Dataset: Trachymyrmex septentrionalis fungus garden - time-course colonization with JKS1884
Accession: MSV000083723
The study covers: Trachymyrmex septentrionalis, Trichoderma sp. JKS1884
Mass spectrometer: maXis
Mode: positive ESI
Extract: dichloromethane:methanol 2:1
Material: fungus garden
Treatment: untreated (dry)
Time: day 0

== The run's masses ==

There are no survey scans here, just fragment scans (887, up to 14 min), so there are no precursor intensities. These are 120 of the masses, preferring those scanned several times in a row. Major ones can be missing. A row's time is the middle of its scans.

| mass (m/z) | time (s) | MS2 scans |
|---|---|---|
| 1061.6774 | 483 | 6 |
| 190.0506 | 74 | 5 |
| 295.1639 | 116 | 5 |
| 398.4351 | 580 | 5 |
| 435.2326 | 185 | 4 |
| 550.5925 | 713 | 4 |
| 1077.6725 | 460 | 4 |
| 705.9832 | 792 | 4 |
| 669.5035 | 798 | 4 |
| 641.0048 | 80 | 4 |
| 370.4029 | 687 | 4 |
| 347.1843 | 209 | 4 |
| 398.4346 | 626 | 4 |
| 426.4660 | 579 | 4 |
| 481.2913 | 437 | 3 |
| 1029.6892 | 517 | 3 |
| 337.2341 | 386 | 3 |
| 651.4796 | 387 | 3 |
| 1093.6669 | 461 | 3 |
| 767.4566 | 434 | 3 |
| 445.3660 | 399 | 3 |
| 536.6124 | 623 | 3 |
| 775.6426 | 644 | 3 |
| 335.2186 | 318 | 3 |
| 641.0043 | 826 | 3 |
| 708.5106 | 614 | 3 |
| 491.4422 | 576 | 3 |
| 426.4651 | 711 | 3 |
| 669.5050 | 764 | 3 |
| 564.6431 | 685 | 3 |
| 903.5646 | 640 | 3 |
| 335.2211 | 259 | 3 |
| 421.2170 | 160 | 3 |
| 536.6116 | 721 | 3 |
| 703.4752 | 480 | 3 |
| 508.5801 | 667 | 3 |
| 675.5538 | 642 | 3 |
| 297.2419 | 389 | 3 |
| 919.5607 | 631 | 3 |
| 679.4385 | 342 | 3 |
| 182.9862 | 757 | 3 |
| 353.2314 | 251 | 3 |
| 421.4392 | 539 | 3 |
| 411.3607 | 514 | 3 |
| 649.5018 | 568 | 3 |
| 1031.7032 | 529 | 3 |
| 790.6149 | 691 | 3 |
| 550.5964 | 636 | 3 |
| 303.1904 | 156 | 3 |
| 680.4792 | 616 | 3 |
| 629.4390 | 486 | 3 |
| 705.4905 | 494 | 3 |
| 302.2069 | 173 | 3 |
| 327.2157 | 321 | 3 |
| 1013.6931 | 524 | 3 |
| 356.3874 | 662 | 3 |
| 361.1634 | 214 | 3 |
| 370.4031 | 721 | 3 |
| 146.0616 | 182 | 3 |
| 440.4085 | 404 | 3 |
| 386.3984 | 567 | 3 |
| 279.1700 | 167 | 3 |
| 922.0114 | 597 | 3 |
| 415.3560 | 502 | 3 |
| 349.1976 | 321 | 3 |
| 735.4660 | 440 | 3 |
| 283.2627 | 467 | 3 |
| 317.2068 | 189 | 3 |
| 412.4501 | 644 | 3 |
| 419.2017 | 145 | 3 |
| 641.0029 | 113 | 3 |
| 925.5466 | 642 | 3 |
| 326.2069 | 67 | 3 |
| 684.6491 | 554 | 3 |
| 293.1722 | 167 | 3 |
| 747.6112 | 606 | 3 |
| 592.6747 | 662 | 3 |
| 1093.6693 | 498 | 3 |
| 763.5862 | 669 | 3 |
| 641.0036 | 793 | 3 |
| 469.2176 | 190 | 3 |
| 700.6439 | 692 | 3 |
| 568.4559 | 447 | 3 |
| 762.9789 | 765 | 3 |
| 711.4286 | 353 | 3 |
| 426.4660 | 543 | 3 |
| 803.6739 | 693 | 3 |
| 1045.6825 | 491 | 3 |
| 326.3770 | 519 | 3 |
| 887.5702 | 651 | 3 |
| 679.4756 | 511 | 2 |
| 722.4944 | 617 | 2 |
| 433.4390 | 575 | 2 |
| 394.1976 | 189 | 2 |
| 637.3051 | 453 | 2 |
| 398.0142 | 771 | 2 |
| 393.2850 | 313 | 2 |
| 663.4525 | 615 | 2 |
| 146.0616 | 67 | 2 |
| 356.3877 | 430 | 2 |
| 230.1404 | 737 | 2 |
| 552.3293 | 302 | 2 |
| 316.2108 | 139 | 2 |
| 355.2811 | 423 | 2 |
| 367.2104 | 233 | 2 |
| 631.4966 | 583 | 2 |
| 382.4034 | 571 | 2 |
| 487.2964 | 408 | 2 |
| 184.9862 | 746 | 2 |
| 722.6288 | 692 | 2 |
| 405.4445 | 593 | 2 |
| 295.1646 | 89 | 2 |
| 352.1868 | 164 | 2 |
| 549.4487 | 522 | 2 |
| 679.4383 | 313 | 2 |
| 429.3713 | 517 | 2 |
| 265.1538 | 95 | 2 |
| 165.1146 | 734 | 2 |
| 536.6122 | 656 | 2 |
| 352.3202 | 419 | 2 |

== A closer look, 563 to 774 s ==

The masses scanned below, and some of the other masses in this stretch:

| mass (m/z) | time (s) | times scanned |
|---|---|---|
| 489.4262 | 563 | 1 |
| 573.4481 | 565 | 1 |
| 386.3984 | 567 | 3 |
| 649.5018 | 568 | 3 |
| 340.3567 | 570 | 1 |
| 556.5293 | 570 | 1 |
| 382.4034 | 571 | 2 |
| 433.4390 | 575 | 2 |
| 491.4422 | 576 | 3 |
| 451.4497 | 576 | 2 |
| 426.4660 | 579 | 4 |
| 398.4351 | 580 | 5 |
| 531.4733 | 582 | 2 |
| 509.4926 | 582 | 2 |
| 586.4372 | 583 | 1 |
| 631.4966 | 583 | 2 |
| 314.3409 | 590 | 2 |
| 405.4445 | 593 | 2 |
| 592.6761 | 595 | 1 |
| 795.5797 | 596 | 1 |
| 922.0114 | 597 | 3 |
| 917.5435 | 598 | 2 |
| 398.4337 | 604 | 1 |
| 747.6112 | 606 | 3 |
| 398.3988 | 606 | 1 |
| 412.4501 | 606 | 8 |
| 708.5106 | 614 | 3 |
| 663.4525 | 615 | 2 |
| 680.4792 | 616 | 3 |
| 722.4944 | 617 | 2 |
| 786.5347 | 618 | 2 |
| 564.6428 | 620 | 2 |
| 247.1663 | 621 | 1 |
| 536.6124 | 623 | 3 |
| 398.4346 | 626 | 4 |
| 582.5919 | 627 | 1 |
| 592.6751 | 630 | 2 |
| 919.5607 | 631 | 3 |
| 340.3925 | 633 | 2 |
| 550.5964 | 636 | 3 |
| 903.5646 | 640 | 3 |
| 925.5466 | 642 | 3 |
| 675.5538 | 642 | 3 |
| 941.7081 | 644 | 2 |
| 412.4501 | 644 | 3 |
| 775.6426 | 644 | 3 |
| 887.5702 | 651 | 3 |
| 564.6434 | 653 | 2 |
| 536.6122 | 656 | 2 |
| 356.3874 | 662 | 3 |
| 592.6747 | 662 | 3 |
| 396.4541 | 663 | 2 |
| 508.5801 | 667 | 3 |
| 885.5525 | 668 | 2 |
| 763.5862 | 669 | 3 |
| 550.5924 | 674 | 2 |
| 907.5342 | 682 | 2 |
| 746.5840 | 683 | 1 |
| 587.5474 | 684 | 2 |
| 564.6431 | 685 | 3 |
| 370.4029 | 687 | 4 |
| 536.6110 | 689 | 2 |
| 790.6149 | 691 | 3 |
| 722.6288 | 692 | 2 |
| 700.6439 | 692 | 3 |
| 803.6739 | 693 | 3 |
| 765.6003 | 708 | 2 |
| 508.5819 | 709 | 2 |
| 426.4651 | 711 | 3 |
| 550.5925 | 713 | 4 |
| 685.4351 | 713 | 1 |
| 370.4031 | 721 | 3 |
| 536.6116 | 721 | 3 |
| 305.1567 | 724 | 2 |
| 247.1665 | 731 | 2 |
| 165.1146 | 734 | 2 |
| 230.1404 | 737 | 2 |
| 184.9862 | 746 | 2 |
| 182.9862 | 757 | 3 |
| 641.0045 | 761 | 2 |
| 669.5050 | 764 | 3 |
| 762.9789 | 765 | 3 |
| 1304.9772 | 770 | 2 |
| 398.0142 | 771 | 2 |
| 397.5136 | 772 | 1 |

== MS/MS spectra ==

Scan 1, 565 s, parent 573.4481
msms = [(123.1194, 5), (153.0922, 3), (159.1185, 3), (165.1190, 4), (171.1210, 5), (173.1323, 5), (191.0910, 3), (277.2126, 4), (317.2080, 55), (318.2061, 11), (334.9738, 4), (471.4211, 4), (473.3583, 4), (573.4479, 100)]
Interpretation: Best ion formula, uncertain: C34H62NaO5+. This scan alone may not settle the call.

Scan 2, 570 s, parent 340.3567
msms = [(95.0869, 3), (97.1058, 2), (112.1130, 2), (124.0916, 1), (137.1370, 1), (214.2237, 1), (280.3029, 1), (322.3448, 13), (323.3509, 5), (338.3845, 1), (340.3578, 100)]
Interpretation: Ion C22H46NO+, likely [M+H]+ of C22H45NO; structure open.

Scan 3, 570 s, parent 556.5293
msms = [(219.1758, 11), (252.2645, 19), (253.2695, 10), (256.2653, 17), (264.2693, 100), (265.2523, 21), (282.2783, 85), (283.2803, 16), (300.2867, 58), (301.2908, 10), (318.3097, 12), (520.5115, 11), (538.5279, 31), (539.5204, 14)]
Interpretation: Composition C34H70NO4+; not identified further. This scan alone may not settle the call.

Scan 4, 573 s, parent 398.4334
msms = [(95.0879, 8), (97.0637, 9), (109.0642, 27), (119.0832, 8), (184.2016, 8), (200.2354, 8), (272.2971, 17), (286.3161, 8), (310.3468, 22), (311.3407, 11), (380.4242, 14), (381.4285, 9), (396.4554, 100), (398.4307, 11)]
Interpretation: Best ion formula, uncertain: C26H56NO+. The call may need more than this one scan.

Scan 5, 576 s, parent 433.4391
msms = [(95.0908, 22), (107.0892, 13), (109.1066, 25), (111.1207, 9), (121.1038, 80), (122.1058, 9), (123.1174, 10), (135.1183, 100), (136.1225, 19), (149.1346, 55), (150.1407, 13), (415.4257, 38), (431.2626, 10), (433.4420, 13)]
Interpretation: Best ion formula, uncertain: C30H57O+. Some main peaks are unassigned, so the spectrum may be mixed.

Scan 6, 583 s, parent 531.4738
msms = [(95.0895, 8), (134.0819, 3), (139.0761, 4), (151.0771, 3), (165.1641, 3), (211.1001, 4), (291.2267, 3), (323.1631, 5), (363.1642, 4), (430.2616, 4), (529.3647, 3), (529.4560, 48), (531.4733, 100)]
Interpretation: Fragments with one fitting formula: 165.1641 C12H21+, 151.0771 C9H11O2+, 134.0819 C5H12NO3+.

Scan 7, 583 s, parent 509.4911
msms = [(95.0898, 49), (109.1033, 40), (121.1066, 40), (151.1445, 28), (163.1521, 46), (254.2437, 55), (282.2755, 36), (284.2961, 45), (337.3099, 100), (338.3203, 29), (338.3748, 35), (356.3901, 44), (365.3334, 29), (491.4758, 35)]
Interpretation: Best ion formula, uncertain: C33H65O3+.

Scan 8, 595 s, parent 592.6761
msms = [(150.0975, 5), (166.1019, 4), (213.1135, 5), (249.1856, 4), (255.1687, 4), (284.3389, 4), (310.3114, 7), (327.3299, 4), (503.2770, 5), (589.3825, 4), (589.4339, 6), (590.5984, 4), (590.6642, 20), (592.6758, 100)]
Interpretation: Best ion formula, uncertain: C41H86N+. This scan alone may not settle the call.

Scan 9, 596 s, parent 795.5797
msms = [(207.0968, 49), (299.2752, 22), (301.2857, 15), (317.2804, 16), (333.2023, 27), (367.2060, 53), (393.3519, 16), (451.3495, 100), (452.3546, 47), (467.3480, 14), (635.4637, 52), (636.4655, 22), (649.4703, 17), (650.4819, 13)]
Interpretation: No confident match or formula.

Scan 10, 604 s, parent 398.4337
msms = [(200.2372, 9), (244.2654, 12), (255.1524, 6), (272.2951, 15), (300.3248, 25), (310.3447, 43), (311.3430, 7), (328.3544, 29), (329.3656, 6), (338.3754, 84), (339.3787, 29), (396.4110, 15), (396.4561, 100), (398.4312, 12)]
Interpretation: Best ion formula, uncertain: C26H56NO+. This scan alone may not settle the call.

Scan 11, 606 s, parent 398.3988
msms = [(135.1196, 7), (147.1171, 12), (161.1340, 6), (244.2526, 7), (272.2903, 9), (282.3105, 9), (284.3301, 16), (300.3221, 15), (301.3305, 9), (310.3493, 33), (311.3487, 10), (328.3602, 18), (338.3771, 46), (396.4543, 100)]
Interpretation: Best ion formula, uncertain: C25H52NO2+.

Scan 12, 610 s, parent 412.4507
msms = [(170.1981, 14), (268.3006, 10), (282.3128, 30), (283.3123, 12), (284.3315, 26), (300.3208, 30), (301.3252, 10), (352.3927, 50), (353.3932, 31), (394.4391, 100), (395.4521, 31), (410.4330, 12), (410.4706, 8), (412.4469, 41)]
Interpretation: Composition C27H58NO+; not identified further.

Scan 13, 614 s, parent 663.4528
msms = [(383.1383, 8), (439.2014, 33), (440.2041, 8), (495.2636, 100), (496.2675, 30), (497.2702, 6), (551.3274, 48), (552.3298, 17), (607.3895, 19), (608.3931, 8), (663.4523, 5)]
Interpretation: Best ion formula, uncertain: C42H64O4P+. Another ion of the same compound would help confirm this.

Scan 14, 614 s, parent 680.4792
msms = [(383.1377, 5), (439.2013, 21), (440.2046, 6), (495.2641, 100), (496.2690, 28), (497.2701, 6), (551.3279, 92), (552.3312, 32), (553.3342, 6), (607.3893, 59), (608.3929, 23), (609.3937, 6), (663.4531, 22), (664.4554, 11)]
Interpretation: Best ion formula, uncertain: C42H67NO4P+.

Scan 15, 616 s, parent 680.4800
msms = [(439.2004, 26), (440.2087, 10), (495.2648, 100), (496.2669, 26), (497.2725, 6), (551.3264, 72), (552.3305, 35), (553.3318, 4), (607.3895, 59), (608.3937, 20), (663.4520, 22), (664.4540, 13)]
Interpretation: Composition C42H67NO4P+; not identified further. This scan alone may not settle the call.

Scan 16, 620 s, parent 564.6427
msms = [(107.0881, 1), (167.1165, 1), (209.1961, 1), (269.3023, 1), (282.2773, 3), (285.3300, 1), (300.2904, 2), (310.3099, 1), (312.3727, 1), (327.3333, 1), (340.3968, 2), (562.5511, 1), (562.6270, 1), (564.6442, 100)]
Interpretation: Best ion formula, uncertain: C39H82N+.

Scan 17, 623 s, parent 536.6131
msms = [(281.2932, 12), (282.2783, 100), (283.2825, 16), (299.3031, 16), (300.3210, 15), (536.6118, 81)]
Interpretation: Best ion formula, uncertain: C37H78N+. Some main peaks are unassigned, so the spectrum may be mixed.

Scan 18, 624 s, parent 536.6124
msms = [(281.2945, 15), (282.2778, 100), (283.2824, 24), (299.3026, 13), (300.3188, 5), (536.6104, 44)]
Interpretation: Best ion formula, uncertain: C37H78N+. Some main peaks are unassigned, so the spectrum may be mixed.

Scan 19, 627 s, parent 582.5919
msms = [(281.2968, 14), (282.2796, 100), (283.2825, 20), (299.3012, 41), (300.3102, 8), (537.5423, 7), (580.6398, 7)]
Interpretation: Tentatively N-[2-(hexadecanoylamino)ethyl]octadecanamide, CCCCCCCCCCCCCCCCCC(=O)NCCNC(=O)CCCCCCCCCCCCCCC or a related isomer (C36H72N2O2, [M+NH4]+).
Annotated peaks: 281.2968 C18H37N2+; 282.2796 C18H36NO+

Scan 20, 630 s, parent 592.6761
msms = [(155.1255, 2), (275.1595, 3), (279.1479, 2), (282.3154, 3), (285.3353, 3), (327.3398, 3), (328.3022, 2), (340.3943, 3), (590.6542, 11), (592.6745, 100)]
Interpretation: Best ion formula, uncertain: C41H86N+. This scan alone may not settle the call.

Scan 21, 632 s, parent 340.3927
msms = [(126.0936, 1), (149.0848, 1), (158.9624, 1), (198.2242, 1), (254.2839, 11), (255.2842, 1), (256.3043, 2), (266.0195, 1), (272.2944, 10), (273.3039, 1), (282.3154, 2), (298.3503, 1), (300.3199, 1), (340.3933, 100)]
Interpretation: Composition C23H50N+; not identified further. This scan alone may not settle the call.

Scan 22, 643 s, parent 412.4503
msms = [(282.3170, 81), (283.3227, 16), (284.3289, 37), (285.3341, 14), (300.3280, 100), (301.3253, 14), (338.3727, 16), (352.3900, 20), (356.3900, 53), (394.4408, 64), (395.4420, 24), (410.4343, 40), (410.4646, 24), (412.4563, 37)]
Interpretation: Ion C27H58NO+, likely [M+H]+ of C27H57NO; structure open. This scan alone may not settle the call.
Ranked candidates for C27H57NO [M+H]+: CCCCCCCCCCCCCCCCCCC[N+]([O-])(CCCC)CCCC (in silico), p=0.10; other, p=0.90
Annotated peaks: 282.3170 C19H40N+; 300.3280 C19H42NO+; 356.3900 C23H50NO+; 394.4408 C27H56N+; 412.4563 C27H58NO+ precursor

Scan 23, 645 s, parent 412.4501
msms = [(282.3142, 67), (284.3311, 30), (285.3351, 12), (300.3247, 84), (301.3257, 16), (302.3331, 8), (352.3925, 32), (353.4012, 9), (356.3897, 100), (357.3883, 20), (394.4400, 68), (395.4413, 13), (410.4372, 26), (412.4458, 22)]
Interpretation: Mass differences fit C4H8 to 356.3897.

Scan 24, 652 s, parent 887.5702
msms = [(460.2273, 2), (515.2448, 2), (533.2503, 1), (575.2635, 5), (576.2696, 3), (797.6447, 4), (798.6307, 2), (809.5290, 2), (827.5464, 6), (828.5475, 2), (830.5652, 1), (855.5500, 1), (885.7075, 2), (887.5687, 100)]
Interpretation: Mass differences fit CH4O to 855.5500, C6H6 to 809.5290.

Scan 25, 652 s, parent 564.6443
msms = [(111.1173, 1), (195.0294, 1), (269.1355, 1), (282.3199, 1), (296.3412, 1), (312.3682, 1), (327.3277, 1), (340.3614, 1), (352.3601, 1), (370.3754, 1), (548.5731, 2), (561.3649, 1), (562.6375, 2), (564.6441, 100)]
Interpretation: Best ion formula, uncertain: C39H82N+.

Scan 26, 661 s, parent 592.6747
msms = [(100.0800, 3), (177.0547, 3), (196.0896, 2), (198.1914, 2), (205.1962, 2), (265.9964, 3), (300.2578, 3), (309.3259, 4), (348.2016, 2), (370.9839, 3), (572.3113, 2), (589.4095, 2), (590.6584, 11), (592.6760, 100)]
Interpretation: Best ion formula, uncertain: C41H86N+.

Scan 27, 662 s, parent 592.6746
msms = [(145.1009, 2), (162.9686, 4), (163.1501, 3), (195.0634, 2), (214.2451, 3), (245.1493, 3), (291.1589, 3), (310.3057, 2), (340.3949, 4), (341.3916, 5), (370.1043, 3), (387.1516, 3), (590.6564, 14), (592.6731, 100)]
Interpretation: Fragments with one fitting formula: 163.1501 C12H19+.

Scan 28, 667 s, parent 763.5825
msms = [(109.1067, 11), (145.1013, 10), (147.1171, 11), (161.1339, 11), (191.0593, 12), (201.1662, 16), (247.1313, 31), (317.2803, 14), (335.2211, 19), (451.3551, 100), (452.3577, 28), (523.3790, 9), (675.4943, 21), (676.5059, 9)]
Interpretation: Fragments with one fitting formula: 161.1339 C12H17+, 147.1171 C11H15+, 145.1013 C11H13+.

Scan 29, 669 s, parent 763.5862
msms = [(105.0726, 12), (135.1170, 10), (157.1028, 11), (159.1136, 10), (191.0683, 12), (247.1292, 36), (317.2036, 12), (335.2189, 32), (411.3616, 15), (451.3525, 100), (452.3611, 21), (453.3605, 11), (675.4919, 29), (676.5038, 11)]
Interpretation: Fragments with one fitting formula: 157.1028 C12H13+, 135.1170 C10H15+.

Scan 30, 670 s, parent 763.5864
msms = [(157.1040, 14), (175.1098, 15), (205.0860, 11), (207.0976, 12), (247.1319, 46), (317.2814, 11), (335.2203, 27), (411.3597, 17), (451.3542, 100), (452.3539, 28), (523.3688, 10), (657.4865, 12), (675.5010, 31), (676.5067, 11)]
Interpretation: Unknown.

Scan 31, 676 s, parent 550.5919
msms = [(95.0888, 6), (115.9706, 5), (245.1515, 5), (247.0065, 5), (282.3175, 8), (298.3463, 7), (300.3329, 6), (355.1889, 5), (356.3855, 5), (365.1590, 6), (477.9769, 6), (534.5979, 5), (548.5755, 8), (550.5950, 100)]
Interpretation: Best ion formula, uncertain: C37H76NO+.

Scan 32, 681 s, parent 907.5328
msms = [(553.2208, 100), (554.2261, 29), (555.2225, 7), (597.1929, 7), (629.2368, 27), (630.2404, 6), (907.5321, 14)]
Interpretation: Best ion formula, uncertain: C55H72N4NaO6+.
Ranked candidates for C55H72N4O6 [M+Na]+: Pheophytin-b, C=Cc1c(C)c2cc3nc(c4c5[nH]c(cc6nc(cc1[nH]2)C(C=O)=C6CC)c(C)c5C(=O)C4C(=O)OC)C(CCC(=O)OCC=C(C)CCCC(C)CCCC(C)CCCC(C)C)C3C, p=0.12; other, p=0.88
Annotated peaks: 629.2368 C35H34N4NaO6+; 907.5321 C55H72N4NaO6+ precursor

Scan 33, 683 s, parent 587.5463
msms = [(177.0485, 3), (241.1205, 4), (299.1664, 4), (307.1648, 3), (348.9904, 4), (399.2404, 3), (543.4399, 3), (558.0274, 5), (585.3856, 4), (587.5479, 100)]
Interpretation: Best ion formula, uncertain: C36H72N2NaO2+. Another ion of the same compound would help confirm this.

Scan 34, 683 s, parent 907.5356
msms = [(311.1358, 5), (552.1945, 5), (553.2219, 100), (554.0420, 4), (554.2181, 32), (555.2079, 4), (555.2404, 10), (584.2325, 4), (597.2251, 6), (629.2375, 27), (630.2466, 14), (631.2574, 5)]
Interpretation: Best ion formula, uncertain: C55H72N4NaO6+.
Ranked candidates for C55H72N4O6 [M+Na]+: Pheophytin-b, C=Cc1c(C)c2cc3nc(c4c5[nH]c(cc6nc(cc1[nH]2)C(C=O)=C6CC)c(C)c5C(=O)C4C(=O)OC)C(CCC(=O)OCC=C(C)CCCC(C)CCCC(C)CCCC(C)C)C3C, p=0.12; other, p=0.88
Annotated peaks: 552.1945 C33H27N3NaO4+; 553.2219 C33H30N4NaO3+; 555.2079 C34H27N4O4+; 597.2251 C37H34NaO6+; 629.2375 C35H34N4NaO6+

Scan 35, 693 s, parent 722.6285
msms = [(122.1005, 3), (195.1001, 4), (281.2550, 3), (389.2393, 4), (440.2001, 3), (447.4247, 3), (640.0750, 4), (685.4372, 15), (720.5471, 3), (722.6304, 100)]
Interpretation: Composition C42H85NNaO6+; not identified further. Another ion of the same compound would help confirm this.

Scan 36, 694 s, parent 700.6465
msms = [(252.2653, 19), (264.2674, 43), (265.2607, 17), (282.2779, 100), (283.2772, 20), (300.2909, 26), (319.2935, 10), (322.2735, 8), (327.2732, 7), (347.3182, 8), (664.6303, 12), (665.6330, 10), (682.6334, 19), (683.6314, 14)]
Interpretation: Composition C42H86NO6+; not identified further. This scan alone may not settle the call.

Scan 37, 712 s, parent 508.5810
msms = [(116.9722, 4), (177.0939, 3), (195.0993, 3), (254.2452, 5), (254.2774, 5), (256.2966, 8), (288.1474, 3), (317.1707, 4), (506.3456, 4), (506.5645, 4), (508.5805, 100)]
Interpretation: Best ion formula, uncertain: C35H74N+.

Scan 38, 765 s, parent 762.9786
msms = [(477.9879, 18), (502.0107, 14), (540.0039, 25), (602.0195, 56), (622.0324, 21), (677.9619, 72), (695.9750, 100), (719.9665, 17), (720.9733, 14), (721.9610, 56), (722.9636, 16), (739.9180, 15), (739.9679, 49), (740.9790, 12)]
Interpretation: Mass differences fit C2H2O to 720.9733.

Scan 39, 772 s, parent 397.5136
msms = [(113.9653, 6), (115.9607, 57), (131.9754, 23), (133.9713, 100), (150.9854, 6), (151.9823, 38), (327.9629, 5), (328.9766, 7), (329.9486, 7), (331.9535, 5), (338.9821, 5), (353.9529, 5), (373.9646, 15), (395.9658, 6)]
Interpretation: Likely inorganic or metal-containing ion.

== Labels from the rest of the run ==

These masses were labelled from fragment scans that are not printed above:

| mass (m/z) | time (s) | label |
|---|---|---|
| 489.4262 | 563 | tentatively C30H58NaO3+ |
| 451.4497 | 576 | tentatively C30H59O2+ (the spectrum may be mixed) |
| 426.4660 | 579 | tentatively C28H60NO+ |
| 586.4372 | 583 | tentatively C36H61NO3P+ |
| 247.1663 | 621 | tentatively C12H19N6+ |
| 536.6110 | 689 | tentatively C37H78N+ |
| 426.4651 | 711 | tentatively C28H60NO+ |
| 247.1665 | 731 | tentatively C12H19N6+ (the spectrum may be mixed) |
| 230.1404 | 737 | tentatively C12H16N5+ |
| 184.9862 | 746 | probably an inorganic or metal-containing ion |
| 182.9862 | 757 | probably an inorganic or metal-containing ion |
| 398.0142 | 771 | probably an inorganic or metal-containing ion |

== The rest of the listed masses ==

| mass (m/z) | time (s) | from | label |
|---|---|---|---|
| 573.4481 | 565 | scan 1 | tentatively C34H62NaO5+ |
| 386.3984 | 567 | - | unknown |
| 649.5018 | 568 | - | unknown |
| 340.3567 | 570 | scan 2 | probably C22H45NO [M+H]+ |
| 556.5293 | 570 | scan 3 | probably C34H70NO4+ |
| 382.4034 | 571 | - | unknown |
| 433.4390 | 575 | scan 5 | tentatively C30H57O+ (the spectrum may be mixed) |
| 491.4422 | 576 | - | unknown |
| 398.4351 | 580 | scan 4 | tentatively C26H56NO+ |
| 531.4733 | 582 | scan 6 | unknown |
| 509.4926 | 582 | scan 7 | tentatively C33H65O3+ |
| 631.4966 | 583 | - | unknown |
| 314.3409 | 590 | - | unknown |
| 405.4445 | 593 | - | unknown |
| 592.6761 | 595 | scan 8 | tentatively C41H86N+ |
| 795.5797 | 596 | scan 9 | unknown |
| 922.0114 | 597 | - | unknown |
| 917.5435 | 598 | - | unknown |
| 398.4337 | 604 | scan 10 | tentatively C26H56NO+ |
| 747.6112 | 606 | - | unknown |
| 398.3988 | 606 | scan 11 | tentatively C25H52NO2+ |
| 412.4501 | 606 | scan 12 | probably C27H58NO+ |
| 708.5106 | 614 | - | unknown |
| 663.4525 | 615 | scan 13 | tentatively C42H64O4P+ |
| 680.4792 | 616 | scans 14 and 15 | tentatively C42H67NO4P+ |
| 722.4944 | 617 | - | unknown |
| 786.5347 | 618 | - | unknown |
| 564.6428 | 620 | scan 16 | tentatively C39H82N+ |
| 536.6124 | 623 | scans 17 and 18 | tentatively C37H78N+ (the spectrum may be mixed) |
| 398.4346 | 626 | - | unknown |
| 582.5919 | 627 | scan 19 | tentatively N-[2-(hexadecanoylamino)ethyl]octadecanamide or an isomer, C36H72N2O2 [M+NH4]+, usually a lab contaminant |
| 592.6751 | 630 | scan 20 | tentatively C41H86N+ |
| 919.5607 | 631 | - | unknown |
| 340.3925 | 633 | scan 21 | probably C23H50N+ |
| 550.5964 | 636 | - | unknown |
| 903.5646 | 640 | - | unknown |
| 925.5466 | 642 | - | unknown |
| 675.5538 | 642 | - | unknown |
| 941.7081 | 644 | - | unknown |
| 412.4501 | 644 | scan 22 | probably C27H57NO [M+H]+ |
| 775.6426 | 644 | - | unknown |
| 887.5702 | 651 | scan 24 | unknown |
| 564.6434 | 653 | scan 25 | tentatively C39H82N+ |
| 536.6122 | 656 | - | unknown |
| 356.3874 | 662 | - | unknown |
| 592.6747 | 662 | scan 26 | tentatively C41H86N+ |
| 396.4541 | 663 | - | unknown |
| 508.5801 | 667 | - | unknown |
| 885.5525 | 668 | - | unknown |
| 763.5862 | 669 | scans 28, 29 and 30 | unknown |
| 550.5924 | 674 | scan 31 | tentatively C37H76NO+ |
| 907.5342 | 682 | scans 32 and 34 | tentatively C55H72N4NaO6+ |
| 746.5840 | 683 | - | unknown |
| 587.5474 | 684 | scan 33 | tentatively C36H72N2NaO2+ |
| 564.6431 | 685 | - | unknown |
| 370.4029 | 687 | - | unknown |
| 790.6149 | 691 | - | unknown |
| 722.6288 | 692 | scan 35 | probably C42H85NNaO6+ |
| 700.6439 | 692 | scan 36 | probably C42H86NO6+ |
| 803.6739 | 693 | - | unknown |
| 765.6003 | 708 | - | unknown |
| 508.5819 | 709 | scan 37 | tentatively C35H74N+ |
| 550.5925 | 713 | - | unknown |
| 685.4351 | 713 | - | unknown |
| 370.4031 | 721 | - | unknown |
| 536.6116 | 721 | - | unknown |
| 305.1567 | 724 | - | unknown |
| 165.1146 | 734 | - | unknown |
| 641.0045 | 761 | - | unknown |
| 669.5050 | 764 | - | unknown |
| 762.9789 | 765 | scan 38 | unknown |
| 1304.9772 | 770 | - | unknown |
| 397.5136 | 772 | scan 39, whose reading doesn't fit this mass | unknown |